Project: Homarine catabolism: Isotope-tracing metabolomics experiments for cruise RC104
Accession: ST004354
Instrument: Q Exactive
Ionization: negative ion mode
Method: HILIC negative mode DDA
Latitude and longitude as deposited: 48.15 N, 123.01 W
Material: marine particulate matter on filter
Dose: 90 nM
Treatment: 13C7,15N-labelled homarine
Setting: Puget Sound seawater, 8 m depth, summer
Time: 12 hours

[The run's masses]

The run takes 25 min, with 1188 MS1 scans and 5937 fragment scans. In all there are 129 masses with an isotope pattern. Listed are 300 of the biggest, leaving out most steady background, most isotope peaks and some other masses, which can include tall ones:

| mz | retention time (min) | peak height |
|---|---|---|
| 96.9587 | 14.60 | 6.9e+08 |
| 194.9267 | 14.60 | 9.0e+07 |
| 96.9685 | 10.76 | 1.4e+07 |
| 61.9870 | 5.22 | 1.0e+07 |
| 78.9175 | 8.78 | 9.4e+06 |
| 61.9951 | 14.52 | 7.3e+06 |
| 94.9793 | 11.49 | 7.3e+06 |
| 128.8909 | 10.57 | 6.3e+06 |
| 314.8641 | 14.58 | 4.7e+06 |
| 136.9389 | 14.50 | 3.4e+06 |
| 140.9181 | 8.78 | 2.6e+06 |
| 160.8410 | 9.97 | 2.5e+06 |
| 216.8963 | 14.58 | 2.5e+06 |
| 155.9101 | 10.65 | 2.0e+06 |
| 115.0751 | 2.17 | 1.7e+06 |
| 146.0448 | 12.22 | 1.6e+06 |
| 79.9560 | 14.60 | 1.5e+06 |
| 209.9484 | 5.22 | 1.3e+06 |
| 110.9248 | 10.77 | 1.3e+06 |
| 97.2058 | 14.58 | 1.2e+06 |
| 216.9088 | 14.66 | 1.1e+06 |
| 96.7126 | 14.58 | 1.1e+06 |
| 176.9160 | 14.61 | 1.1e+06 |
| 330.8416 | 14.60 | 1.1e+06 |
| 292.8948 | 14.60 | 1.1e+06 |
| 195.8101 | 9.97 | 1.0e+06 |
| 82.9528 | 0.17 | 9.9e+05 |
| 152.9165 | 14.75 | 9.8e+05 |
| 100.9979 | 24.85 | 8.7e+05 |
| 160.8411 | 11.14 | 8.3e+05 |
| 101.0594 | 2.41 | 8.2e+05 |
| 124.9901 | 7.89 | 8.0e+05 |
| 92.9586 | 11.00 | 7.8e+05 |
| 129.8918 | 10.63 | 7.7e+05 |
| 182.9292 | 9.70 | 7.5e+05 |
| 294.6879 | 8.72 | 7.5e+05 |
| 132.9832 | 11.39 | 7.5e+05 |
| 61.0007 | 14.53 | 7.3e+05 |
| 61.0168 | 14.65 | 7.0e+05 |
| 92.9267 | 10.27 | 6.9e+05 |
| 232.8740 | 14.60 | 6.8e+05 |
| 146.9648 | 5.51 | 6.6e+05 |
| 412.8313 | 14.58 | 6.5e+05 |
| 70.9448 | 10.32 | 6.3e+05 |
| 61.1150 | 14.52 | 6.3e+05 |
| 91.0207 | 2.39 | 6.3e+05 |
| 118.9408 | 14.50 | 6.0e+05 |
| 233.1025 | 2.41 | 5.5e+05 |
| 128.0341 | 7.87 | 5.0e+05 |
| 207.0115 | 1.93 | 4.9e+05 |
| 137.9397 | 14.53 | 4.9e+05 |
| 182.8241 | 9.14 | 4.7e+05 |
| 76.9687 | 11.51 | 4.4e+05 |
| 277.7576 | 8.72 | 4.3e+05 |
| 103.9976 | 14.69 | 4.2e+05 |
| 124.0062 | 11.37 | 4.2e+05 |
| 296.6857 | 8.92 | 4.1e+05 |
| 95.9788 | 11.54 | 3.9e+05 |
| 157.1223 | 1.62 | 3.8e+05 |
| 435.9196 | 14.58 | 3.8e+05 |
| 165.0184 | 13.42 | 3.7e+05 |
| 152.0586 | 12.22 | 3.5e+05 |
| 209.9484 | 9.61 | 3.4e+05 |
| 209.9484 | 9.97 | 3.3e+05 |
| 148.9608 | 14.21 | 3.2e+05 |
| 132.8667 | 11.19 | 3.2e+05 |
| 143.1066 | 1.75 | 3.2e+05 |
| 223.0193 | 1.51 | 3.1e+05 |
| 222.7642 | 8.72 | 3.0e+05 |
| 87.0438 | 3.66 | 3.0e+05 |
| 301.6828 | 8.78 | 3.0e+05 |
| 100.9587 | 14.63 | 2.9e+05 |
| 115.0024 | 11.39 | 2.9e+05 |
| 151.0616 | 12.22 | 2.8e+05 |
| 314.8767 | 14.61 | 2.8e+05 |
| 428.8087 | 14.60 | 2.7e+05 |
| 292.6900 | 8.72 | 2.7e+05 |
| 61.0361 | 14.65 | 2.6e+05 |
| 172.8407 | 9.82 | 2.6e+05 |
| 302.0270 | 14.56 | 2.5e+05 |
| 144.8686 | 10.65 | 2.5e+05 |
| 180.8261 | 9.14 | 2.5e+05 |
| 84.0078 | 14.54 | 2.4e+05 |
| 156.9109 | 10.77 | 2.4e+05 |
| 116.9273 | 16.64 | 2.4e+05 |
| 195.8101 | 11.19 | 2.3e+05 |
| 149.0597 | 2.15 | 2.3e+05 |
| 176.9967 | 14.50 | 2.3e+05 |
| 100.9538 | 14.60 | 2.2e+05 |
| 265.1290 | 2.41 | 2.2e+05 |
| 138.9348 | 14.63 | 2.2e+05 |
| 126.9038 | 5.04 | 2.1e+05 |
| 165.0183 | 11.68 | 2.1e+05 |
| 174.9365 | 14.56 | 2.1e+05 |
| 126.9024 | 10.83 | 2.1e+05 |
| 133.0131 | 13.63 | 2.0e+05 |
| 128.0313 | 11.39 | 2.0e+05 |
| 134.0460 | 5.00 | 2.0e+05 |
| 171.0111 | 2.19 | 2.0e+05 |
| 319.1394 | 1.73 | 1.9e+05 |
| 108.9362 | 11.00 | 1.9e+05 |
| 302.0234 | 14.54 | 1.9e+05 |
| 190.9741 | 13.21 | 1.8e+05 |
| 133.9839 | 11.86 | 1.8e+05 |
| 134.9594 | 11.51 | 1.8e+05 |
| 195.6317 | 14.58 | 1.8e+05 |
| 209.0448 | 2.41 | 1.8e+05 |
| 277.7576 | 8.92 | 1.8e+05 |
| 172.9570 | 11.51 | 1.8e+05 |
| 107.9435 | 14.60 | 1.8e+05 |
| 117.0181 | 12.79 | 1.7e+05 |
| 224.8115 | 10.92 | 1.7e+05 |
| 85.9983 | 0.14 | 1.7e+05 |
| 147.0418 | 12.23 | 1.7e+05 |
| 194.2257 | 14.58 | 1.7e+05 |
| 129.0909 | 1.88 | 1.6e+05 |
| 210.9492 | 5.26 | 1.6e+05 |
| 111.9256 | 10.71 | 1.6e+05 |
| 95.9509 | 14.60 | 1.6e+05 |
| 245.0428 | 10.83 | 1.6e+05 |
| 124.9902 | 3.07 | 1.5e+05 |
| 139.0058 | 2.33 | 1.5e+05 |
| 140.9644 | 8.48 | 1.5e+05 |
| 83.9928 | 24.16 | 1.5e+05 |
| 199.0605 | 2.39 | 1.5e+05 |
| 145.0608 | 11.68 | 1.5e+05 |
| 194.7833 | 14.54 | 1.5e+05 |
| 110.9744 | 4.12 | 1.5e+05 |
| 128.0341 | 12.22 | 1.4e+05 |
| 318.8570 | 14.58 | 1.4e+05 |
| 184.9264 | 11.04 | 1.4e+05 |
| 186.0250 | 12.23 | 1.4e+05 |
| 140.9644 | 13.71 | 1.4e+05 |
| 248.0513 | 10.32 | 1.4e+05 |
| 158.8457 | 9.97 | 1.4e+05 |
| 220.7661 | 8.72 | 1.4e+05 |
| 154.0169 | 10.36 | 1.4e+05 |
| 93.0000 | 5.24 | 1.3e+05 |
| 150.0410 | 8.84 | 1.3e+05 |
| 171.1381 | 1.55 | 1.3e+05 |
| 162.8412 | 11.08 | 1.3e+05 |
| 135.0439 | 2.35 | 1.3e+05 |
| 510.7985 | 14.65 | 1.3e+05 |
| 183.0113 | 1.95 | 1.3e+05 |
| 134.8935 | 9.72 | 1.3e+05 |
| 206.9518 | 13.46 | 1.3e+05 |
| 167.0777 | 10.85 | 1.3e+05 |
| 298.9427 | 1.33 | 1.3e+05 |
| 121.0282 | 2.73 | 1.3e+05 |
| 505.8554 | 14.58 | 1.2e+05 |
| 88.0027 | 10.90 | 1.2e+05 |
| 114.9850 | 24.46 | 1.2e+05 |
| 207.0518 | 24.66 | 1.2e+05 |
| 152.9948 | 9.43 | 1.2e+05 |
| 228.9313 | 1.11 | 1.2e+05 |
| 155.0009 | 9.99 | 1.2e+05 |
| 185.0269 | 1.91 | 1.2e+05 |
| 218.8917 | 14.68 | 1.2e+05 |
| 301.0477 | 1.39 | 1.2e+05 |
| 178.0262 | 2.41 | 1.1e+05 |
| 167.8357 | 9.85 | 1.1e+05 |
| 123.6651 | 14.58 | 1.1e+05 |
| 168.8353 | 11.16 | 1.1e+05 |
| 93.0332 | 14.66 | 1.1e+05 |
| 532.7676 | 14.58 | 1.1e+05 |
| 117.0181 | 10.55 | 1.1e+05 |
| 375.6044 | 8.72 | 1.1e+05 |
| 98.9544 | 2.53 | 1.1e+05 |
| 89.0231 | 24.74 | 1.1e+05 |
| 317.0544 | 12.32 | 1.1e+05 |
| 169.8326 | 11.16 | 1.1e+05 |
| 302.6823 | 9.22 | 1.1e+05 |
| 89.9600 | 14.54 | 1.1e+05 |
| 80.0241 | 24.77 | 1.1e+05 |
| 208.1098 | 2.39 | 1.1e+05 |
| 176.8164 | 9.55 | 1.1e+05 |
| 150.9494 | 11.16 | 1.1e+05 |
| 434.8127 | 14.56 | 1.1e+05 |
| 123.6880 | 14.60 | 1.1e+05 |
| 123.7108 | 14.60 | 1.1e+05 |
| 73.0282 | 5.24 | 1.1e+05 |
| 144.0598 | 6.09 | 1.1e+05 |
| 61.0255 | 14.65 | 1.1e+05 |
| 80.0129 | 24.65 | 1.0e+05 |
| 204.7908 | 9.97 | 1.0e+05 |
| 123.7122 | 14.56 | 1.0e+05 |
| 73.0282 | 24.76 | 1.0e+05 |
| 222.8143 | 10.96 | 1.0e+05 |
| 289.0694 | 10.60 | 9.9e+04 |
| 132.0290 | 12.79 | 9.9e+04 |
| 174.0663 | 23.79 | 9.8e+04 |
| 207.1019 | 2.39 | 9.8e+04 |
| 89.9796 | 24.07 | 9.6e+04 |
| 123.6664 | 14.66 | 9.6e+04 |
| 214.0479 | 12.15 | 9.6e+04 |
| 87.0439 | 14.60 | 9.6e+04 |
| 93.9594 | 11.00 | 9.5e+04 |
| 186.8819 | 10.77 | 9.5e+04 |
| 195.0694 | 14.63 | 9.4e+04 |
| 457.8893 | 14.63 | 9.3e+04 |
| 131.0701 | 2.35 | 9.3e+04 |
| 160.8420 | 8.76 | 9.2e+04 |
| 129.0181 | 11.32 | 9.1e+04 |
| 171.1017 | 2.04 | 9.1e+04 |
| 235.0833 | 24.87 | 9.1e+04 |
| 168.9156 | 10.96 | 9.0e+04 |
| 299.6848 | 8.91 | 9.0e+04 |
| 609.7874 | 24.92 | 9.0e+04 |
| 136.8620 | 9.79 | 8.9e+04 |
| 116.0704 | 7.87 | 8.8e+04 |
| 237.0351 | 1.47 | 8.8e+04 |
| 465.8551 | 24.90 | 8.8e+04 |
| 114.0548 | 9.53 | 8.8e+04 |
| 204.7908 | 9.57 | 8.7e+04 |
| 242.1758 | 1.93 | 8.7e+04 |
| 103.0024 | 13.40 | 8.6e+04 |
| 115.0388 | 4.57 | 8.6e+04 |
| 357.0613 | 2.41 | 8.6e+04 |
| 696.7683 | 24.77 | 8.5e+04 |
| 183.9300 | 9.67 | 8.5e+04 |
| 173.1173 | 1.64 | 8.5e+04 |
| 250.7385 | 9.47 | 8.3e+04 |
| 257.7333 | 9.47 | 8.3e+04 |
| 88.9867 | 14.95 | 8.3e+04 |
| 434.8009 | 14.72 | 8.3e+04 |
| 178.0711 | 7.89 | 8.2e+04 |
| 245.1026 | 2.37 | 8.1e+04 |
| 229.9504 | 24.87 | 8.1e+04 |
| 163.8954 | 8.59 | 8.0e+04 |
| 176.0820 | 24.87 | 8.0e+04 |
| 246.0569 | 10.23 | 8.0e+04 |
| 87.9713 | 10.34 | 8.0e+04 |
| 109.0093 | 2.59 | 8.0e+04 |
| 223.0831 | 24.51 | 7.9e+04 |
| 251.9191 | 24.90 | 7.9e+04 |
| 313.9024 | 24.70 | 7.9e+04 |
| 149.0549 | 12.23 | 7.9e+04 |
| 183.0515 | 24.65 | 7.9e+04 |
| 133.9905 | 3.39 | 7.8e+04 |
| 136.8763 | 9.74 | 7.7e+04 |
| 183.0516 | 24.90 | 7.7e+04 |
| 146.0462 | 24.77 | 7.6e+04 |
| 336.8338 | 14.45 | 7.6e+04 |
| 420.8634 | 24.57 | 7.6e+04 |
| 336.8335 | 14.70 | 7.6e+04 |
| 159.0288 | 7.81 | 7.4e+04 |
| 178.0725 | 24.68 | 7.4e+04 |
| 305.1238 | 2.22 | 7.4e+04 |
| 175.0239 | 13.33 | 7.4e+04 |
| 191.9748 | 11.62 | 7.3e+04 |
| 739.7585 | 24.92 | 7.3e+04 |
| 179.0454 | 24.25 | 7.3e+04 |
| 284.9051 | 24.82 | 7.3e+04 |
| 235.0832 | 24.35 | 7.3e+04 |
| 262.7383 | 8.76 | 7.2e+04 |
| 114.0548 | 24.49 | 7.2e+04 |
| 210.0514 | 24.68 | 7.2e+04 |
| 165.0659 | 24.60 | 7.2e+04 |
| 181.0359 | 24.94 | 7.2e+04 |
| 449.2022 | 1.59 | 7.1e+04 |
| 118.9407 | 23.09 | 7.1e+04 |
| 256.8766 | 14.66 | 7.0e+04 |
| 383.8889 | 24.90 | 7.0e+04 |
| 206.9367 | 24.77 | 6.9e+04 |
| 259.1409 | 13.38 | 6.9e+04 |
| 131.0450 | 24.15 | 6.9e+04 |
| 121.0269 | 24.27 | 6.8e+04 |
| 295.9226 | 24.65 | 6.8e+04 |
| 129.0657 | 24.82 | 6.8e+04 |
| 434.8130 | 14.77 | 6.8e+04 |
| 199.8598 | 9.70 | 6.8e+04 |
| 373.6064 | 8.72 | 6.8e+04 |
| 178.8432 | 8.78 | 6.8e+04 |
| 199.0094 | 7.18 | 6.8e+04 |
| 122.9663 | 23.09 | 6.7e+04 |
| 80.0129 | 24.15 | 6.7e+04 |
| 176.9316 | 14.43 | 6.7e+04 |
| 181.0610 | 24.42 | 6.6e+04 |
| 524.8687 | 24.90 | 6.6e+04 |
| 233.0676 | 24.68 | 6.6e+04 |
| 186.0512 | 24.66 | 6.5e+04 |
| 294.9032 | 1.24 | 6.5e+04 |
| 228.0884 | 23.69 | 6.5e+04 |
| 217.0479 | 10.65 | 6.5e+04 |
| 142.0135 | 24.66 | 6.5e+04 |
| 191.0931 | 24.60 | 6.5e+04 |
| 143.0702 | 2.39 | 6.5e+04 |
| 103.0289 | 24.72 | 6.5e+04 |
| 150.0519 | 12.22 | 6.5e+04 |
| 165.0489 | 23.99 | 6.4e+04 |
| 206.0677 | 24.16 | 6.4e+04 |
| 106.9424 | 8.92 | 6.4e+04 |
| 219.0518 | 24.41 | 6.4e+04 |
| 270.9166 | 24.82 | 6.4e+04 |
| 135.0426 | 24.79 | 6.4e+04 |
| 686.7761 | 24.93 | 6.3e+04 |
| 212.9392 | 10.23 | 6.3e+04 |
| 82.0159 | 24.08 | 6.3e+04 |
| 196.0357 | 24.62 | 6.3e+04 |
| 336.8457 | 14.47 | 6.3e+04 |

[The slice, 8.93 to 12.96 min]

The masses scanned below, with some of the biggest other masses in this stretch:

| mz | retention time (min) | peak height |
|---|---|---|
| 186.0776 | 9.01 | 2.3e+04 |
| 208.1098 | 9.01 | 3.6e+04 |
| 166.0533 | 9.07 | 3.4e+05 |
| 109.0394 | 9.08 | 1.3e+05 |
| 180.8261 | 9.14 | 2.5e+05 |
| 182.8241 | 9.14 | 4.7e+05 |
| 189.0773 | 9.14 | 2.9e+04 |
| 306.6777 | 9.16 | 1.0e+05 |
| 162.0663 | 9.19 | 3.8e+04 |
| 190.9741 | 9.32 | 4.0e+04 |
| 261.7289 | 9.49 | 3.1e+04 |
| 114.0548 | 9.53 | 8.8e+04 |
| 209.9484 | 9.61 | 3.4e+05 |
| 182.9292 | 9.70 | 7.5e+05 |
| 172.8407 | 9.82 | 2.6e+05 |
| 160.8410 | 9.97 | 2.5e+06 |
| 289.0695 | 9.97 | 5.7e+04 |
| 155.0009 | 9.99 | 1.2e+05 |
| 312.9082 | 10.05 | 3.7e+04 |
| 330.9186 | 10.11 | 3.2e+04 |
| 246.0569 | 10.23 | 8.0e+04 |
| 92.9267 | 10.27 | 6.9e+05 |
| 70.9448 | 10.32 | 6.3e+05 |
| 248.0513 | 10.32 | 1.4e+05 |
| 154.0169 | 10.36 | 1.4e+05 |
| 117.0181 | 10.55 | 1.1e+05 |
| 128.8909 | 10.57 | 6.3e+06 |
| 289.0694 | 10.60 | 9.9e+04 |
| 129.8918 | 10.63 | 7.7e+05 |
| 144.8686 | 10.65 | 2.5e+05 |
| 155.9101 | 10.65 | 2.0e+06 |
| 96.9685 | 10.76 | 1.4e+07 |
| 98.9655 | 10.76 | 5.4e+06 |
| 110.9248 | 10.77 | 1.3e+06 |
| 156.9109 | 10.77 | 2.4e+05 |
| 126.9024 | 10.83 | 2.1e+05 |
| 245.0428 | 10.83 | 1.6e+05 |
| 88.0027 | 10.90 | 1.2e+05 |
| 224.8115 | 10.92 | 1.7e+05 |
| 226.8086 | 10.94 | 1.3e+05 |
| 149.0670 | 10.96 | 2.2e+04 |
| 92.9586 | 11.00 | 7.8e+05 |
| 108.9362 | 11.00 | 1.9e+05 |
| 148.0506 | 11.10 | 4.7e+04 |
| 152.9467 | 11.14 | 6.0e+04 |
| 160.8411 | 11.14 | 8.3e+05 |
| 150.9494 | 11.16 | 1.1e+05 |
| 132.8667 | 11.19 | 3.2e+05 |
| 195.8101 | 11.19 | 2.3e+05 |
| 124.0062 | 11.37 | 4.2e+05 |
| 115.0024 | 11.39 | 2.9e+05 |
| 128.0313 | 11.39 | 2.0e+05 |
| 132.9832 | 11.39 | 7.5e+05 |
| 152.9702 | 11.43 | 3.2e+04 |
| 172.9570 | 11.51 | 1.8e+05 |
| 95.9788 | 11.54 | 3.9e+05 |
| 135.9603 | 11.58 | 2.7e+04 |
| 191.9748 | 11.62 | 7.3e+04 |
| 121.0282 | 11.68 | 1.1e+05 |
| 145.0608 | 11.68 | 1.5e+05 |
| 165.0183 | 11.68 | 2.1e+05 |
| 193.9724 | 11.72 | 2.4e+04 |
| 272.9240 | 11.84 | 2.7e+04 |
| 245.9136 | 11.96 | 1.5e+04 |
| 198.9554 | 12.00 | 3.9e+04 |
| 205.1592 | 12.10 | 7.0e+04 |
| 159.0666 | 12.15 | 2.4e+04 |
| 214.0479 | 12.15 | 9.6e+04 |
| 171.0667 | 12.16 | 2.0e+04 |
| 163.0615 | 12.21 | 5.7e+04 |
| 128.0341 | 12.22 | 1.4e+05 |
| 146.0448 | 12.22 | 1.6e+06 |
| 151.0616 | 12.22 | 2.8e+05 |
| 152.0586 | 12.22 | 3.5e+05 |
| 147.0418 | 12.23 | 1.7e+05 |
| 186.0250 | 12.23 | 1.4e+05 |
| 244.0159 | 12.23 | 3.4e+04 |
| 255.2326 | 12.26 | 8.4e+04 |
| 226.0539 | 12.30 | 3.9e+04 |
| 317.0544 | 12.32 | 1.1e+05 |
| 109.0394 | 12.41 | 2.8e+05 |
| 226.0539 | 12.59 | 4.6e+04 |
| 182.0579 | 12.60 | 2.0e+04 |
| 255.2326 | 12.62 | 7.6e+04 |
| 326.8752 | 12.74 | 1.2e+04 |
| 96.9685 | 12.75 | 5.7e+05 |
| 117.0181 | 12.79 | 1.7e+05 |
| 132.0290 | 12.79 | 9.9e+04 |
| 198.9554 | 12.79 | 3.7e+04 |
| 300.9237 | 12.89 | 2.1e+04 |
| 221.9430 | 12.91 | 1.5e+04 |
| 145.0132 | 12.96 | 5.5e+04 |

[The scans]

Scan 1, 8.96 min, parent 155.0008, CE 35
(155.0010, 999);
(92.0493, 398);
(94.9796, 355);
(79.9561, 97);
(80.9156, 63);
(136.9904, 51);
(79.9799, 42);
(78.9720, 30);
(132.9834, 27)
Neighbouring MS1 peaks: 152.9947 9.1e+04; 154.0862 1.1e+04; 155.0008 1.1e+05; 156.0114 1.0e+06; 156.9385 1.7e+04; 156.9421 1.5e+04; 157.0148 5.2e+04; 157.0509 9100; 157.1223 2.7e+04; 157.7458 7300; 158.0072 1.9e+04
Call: Likely inorganic or metal-containing ion. Confidence 0.80.

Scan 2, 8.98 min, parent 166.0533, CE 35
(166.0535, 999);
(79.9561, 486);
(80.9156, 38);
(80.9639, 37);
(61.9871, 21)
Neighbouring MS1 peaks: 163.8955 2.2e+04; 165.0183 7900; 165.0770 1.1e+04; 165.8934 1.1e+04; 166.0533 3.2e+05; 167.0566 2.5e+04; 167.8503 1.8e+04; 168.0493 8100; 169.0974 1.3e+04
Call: Likely inorganic or metal-containing ion. Confidence 0.80.

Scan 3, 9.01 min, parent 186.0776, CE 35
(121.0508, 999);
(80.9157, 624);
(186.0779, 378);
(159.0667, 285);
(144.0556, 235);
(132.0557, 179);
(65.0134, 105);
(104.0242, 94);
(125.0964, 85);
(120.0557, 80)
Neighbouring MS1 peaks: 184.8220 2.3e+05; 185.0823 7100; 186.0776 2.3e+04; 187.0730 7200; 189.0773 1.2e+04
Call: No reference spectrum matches. Formula: undetermined. Precursor loses HCN to 159.0667. By mass alone: 159.0667 C7H11O4-.

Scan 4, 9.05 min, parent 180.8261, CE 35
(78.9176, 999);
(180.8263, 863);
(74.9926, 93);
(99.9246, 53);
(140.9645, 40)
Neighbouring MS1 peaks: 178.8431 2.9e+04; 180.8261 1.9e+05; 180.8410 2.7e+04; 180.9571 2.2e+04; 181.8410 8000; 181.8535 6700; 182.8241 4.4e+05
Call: Likely inorganic or metal-containing ion. Confidence 0.80.

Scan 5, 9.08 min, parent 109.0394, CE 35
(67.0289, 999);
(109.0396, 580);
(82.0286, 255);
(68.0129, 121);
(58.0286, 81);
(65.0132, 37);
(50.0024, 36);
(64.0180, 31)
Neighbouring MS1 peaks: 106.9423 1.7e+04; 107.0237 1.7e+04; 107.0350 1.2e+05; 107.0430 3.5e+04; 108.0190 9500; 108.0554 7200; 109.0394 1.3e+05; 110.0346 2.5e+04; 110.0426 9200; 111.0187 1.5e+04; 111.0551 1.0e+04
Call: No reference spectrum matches. Formula: undetermined. Precursor loses HCN to 82.0286, C2H2O to 67.0289.

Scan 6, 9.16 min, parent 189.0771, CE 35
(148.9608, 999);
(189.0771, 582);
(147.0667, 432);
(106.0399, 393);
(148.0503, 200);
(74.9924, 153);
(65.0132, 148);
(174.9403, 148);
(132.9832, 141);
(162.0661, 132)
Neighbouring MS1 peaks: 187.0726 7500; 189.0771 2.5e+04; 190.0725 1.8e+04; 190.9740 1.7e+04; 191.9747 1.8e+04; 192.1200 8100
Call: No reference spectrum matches. Formula: undetermined. Precursor loses HCN to 162.0661, C2H2O to 147.0667. By mass alone: 147.0667 C6H11O4-.

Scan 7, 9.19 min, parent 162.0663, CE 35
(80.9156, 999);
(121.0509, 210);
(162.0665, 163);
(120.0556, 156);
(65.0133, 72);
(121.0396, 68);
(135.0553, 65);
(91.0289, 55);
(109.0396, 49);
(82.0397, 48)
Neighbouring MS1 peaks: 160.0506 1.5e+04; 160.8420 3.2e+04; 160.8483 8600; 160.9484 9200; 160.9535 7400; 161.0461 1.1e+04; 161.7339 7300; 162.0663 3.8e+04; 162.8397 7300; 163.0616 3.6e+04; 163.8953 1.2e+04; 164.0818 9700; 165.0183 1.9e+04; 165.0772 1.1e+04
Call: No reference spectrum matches. Formula: undetermined. Precursor loses C2H2O to 120.0556. By mass alone: 121.0509 C4H9O4-.

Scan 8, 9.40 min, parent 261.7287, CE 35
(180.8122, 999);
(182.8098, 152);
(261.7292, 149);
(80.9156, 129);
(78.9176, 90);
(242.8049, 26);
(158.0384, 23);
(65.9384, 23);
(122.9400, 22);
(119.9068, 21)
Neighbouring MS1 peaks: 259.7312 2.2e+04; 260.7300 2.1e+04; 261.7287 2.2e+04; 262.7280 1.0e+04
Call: Likely inorganic or metal-containing ion. Confidence 0.80.

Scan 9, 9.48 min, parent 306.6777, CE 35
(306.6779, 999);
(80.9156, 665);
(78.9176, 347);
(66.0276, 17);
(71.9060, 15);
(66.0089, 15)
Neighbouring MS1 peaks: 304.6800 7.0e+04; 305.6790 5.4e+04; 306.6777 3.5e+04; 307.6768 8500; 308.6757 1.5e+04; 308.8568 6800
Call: Likely inorganic or metal-containing ion. Confidence 0.65.

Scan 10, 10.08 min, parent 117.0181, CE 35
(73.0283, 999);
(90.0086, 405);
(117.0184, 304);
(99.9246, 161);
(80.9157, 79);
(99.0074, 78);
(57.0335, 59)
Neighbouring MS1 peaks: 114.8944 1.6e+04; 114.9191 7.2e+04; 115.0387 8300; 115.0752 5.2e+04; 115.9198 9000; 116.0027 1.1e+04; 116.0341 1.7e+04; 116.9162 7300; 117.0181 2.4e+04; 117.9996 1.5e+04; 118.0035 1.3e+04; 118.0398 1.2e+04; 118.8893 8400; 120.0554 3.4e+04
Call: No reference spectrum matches. Formula: undetermined. Precursor loses HCN to 90.0086, CO2 to 73.0283.

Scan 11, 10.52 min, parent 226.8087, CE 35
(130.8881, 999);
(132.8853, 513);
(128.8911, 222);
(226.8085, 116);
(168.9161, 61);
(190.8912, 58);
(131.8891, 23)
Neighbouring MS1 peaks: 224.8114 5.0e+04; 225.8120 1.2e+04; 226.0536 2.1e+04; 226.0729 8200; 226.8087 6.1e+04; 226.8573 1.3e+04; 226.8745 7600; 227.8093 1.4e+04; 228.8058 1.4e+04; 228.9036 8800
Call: Likely inorganic or metal-containing ion. Confidence 0.80.

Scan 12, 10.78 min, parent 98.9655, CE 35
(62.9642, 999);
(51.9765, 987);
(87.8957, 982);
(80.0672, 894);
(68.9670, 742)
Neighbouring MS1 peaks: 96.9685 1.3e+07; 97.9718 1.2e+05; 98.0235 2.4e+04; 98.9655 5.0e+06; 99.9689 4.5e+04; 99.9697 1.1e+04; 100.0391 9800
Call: Likely inorganic or metal-containing ion. Confidence 0.65.

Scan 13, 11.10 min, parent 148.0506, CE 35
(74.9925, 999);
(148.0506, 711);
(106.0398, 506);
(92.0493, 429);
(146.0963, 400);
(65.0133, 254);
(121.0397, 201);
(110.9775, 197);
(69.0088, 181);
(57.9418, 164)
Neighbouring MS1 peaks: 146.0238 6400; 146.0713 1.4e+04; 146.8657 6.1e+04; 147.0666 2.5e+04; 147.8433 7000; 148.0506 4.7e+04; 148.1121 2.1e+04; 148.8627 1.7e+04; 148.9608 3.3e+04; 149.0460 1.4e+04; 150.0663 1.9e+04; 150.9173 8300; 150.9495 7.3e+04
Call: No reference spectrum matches. Formula: undetermined. Precursor loses HCN to 121.0397, C2H2O to 106.0398.

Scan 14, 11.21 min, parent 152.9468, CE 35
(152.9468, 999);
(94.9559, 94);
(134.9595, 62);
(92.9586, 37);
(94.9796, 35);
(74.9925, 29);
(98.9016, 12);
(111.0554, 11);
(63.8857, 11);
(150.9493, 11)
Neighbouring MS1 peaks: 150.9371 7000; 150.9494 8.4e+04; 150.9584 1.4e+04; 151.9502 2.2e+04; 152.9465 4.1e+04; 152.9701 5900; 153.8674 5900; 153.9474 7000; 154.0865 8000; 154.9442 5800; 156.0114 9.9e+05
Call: Likely inorganic or metal-containing ion. Confidence 0.80.

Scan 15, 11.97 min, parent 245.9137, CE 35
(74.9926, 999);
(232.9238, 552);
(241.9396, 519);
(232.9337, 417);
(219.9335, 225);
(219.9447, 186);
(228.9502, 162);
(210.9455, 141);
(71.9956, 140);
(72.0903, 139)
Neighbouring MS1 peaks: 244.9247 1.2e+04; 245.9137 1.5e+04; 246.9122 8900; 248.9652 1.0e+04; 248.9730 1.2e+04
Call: Likely inorganic or metal-containing ion. Confidence 0.80.

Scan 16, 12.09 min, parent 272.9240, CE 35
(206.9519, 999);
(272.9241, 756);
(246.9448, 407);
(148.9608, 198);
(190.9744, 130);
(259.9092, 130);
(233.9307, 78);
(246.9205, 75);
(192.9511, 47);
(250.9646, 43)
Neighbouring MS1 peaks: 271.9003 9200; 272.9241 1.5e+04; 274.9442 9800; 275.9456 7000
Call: Likely inorganic or metal-containing ion. Confidence 0.80.

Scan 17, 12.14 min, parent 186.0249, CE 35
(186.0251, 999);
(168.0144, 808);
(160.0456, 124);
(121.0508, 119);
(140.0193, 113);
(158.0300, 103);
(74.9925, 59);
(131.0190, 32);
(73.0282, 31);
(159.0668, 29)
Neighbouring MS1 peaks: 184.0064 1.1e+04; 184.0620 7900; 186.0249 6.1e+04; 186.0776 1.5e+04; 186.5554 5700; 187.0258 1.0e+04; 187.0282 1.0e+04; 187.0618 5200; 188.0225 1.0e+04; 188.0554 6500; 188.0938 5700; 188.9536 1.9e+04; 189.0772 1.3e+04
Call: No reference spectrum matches. Formula: undetermined. Precursor loses H2O to 168.0144, CO to 158.0300, CH2O2 to 140.0193.

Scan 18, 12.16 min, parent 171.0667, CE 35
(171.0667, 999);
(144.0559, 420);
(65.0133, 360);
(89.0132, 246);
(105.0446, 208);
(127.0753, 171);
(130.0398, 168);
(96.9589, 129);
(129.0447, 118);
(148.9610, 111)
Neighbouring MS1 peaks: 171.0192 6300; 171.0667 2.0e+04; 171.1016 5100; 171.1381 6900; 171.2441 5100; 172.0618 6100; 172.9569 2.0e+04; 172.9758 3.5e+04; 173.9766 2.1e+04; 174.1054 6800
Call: Ion formula probably C9H7N4-. The call may need more than this one scan. The spectrum may be mixed.

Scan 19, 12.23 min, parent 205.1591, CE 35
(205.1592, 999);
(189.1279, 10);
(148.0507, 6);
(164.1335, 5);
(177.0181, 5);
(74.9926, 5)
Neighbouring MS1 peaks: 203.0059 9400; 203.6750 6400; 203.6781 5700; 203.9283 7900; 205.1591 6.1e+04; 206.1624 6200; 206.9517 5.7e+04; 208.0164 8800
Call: Ion formula probably C14H21O-. A better scan would help confirm this.

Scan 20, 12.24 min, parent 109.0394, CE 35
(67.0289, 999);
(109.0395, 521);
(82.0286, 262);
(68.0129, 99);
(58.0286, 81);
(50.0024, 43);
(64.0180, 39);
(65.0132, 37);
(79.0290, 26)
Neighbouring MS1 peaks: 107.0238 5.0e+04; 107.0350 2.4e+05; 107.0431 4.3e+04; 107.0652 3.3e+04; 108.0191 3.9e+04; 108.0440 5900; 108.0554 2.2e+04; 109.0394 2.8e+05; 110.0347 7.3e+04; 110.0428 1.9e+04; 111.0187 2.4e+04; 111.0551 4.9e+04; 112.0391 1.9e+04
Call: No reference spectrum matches. Formula: undetermined. Precursor loses HCN to 82.0286, C2H2O to 67.0289.

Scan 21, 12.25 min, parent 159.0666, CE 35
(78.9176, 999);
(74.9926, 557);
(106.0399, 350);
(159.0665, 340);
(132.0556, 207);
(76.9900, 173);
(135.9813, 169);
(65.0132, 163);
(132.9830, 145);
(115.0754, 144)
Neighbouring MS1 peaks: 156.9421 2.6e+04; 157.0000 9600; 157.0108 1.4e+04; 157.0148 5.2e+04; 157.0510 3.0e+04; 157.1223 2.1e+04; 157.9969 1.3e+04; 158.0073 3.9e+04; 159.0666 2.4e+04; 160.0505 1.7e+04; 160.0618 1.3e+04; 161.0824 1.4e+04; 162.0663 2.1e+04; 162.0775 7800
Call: Ion formula probably C7H11O4-. A better scan would help confirm this. Much of the strong signal is not assigned to this ion.

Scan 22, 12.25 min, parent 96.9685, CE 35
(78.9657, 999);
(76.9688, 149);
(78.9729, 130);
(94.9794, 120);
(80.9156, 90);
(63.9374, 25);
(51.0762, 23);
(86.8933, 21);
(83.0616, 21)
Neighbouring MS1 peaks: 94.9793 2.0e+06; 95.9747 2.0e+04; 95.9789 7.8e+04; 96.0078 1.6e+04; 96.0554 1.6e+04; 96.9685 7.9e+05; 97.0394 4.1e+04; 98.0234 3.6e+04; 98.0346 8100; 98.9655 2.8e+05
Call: Likely inorganic or metal-containing ion. Confidence 0.80.

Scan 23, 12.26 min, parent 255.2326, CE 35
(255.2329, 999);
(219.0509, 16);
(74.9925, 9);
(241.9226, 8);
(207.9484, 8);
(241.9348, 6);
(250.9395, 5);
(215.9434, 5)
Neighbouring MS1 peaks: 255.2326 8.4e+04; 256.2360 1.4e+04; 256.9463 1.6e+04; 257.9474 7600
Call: Composition C16H31O2-; not identified further.

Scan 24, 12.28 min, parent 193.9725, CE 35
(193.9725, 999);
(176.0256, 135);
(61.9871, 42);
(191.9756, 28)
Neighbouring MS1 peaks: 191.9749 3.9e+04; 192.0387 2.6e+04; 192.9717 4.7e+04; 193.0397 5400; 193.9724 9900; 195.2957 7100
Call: Likely inorganic or metal-containing ion. A better scan would help confirm this. Confidence 0.78.

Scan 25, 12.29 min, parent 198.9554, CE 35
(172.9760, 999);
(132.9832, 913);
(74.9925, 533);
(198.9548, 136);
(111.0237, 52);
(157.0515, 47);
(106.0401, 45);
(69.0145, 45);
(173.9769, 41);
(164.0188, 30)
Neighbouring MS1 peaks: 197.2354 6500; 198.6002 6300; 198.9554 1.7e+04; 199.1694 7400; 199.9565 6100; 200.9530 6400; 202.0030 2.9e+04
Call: Likely inorganic or metal-containing ion. Confidence 0.80.

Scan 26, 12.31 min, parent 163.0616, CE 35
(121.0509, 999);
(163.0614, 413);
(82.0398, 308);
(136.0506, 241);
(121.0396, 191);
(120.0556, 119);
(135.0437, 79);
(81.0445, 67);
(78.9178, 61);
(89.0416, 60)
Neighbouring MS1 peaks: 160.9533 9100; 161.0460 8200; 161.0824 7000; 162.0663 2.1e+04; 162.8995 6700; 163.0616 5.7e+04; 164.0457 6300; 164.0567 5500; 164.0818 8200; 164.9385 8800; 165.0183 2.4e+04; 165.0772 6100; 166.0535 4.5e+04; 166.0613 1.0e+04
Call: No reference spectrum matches. Formula: undetermined. Precursor loses HCN to 136.0506, C2H2O to 121.0509, HNCO to 120.0556. By mass alone: 121.0509 C4H9O4-.

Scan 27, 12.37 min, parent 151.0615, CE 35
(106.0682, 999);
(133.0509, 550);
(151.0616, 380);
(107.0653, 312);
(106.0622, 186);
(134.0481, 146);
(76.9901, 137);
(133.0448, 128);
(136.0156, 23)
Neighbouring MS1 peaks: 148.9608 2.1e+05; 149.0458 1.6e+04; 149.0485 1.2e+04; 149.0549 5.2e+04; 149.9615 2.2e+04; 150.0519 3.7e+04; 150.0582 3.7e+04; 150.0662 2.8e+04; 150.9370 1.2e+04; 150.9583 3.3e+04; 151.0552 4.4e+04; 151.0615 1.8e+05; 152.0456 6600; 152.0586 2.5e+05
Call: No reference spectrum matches. Formula: undetermined. Precursor loses H2O to 133.0509. By mass alone: 133.0509 C5H9O4-.

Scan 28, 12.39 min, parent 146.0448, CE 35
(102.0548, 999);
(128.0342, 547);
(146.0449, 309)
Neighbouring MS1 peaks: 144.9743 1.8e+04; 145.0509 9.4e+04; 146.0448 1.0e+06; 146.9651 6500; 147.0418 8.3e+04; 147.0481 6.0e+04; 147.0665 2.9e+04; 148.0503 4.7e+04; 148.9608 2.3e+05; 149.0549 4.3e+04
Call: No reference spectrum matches. Formula: undetermined. Precursor loses H2O to 128.0342, CO2 to 102.0548.

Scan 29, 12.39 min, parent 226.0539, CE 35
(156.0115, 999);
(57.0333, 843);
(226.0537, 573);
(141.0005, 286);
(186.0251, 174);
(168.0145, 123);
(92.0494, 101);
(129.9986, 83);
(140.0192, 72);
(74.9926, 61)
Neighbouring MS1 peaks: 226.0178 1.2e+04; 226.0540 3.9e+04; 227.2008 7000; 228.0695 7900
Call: Composition C10H12NO3S-; not identified further. A better scan would help confirm this.

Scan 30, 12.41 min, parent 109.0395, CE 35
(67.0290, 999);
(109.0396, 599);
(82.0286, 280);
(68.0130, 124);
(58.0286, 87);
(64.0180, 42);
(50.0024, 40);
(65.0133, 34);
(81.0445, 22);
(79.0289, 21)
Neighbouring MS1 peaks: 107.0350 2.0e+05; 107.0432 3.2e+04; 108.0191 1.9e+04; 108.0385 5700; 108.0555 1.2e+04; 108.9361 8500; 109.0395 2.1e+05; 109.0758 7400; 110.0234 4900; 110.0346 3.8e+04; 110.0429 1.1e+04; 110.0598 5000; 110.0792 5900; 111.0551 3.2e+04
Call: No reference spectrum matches. Formula: undetermined. Precursor loses HCN to 82.0286, C2H2O to 67.0290.

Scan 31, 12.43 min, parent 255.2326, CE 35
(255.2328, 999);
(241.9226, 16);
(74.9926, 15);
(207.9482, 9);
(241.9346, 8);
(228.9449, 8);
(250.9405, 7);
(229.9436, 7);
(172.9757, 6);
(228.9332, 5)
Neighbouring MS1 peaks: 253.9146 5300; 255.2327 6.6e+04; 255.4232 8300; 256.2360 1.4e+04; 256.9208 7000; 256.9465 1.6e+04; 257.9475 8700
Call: Ion formula probably C16H31O2-.

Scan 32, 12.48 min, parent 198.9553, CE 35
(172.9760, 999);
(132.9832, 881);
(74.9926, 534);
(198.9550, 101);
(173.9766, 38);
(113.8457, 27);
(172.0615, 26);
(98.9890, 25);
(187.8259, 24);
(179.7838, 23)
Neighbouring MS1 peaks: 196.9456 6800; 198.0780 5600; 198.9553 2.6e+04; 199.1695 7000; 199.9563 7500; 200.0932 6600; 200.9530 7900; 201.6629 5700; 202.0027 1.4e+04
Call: Likely inorganic or metal-containing ion. Confidence 0.80.

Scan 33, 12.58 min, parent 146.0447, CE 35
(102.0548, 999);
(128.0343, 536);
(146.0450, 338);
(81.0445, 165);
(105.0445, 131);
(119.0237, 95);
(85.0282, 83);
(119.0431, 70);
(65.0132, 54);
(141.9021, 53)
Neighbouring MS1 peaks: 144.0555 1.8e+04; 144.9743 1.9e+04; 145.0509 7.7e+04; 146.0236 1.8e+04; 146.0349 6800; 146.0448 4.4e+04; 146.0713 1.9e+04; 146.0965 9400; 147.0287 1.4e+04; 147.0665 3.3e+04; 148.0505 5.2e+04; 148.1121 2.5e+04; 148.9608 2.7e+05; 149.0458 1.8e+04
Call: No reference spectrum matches. Formula: undetermined. Precursor loses H2O to 128.0343, CO2 to 102.0548. The spectrum may be mixed.

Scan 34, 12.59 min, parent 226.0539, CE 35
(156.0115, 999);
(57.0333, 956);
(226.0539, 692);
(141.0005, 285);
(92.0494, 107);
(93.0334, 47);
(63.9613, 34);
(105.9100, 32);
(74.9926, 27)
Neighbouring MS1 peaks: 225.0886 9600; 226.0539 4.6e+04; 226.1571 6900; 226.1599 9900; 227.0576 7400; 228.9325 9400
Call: Composition C10H12NO3S-; not identified further. A better scan would help confirm this.

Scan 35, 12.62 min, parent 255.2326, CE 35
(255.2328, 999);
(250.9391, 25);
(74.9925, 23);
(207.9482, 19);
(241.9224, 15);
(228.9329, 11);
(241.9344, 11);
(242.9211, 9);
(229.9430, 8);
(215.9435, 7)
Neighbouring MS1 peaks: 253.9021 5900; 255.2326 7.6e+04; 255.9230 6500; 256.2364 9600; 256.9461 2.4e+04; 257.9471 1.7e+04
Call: Composition C16H31O2-; not identified further.

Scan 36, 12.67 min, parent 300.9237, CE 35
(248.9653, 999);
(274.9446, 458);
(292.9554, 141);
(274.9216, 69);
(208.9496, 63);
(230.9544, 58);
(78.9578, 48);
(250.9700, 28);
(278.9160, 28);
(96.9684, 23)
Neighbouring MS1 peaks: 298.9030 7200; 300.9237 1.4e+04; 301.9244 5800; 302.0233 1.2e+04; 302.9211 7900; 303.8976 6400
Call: Likely inorganic or metal-containing ion. Confidence 0.80.

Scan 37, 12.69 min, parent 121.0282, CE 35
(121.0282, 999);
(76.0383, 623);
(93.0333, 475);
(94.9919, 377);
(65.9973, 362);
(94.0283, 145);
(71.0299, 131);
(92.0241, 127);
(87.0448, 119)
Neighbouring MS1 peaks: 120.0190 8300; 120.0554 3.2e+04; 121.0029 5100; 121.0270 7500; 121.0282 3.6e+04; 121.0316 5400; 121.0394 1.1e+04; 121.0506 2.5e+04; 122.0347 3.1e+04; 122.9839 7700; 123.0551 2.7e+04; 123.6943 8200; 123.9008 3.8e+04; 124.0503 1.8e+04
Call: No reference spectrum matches. Formula: undetermined. Precursor loses CO to 93.0333. The spectrum may be mixed.

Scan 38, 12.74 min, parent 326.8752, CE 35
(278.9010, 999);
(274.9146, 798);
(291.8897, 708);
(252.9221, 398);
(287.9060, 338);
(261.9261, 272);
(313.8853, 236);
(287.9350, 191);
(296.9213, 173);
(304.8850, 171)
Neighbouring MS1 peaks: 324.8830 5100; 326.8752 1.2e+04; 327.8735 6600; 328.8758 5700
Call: Likely inorganic or metal-containing ion. Confidence 0.80.

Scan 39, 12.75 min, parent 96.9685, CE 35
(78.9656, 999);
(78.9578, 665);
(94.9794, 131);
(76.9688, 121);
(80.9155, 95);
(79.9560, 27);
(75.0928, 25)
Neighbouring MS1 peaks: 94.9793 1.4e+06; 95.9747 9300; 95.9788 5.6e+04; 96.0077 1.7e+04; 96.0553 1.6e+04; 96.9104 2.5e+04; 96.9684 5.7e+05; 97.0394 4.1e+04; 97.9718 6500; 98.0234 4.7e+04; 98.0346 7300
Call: Likely inorganic or metal-containing ion. Confidence 0.80.

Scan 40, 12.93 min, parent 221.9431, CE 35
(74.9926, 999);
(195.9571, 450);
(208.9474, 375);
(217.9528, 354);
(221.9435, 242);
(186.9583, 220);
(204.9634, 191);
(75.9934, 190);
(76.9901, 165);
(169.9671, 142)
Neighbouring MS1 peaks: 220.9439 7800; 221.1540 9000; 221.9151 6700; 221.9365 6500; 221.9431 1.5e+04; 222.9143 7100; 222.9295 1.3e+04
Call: Likely inorganic or metal-containing ion. Confidence 0.80.

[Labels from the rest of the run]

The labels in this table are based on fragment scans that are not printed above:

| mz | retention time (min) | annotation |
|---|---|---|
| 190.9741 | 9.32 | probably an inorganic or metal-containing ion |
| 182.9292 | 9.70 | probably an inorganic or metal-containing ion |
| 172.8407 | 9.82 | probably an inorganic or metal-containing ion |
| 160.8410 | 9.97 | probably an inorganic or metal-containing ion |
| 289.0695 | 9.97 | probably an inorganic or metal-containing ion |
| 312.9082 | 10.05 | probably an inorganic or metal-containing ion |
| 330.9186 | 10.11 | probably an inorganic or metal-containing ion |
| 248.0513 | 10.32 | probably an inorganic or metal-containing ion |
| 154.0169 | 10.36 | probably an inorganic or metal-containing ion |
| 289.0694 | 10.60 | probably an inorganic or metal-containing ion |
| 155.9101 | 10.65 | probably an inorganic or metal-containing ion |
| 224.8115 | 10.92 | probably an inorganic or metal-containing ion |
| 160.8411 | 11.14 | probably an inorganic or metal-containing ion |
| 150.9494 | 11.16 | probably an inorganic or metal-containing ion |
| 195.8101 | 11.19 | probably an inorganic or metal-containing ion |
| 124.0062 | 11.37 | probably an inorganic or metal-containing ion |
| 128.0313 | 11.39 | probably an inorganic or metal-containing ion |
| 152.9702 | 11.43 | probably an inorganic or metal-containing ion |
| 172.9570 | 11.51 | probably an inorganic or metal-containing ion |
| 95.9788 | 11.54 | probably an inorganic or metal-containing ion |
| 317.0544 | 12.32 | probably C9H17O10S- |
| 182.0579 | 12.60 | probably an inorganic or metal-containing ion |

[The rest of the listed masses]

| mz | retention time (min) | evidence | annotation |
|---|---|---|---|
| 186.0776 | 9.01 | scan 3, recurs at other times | unlabelled (perhaps background, or a peak's tail) |
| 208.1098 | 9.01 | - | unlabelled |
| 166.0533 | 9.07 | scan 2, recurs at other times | probably an inorganic or metal-containing ion (perhaps background, or a peak's tail) |
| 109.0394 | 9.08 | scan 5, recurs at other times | unlabelled (perhaps background, or a peak's tail) |
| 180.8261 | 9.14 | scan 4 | probably an inorganic or metal-containing ion |
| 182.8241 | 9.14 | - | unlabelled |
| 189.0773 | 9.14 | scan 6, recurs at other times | unlabelled (perhaps background, or a peak's tail) |
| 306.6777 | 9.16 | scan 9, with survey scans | probably an isotope peak of 304.6800 |
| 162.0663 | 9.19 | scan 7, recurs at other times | unlabelled (perhaps background, or a peak's tail) |
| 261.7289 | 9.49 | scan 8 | probably an inorganic or metal-containing ion |
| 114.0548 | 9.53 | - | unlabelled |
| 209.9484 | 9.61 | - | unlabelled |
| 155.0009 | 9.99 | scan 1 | probably an inorganic or metal-containing ion |
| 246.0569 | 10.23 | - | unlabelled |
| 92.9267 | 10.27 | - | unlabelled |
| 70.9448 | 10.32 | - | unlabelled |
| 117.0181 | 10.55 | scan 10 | unlabelled |
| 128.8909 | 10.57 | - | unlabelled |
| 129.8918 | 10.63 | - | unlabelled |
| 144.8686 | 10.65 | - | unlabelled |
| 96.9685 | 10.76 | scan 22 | probably an inorganic or metal-containing ion |
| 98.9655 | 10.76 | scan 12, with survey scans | probably an isotope peak of 96.9685 |
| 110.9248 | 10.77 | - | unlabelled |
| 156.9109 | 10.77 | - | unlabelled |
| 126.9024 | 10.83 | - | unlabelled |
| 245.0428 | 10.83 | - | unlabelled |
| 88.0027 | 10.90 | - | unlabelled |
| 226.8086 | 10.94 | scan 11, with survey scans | probably an isotope peak of 224.8115 |
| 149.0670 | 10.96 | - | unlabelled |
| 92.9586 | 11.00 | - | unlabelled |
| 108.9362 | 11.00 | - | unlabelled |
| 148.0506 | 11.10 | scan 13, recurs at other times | unlabelled (perhaps background, or a peak's tail) |
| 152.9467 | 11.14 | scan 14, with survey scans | probably an isotope peak of 150.9494 |
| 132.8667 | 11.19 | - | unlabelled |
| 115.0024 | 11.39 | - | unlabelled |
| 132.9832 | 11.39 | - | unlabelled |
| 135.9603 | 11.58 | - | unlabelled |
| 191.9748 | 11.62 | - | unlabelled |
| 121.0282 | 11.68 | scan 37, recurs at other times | unlabelled (perhaps background, or a peak's tail) |
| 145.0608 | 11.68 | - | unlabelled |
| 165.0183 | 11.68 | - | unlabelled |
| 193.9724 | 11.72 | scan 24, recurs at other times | probably an inorganic or metal-containing ion (perhaps background, or a peak's tail) |
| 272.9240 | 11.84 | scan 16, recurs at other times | probably an inorganic or metal-containing ion (perhaps background, or a peak's tail) |
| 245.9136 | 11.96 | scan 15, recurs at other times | probably an inorganic or metal-containing ion (perhaps background, or a peak's tail) |
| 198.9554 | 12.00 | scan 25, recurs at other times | probably an inorganic or metal-containing ion (perhaps background, or a peak's tail) |
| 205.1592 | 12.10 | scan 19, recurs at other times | tentatively C14H21O- (perhaps background, or a peak's tail) |
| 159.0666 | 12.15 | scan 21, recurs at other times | tentatively C7H11O4- (the spectrum may be mixed) (perhaps background, or a peak's tail) |
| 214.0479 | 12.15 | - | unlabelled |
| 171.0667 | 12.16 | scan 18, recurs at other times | tentatively C9H7N4- (the spectrum may be mixed) (perhaps background, or a peak's tail) |
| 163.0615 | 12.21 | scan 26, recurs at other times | unlabelled (perhaps background, or a peak's tail) |
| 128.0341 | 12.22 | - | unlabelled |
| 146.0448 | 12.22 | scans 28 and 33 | unlabelled |
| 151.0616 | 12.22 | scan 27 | unlabelled |
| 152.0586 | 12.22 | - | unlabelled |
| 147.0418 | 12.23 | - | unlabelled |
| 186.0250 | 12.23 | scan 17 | unlabelled |
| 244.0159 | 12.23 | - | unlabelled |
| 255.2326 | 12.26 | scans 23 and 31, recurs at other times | probably C16H31O2- (perhaps background, or a peak's tail) |
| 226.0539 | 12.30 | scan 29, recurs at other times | probably C10H12NO3S- (perhaps background, or a peak's tail) |
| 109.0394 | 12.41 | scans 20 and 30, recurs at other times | unlabelled (perhaps background, or a peak's tail) |
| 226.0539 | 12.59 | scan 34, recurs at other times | probably C10H12NO3S- (perhaps background, or a peak's tail) |
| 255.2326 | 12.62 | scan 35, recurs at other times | probably C16H31O2- (perhaps background, or a peak's tail) |
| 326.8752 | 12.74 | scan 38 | probably an inorganic or metal-containing ion |
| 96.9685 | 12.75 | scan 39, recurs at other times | probably an inorganic or metal-containing ion (perhaps background, or a peak's tail) |
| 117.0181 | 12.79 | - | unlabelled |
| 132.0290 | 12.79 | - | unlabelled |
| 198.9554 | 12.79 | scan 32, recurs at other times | probably an inorganic or metal-containing ion (perhaps background, or a peak's tail) |
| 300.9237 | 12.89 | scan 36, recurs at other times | probably an inorganic or metal-containing ion (perhaps background, or a peak's tail) |
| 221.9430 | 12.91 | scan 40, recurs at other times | probably an inorganic or metal-containing ion (perhaps background, or a peak's tail) |
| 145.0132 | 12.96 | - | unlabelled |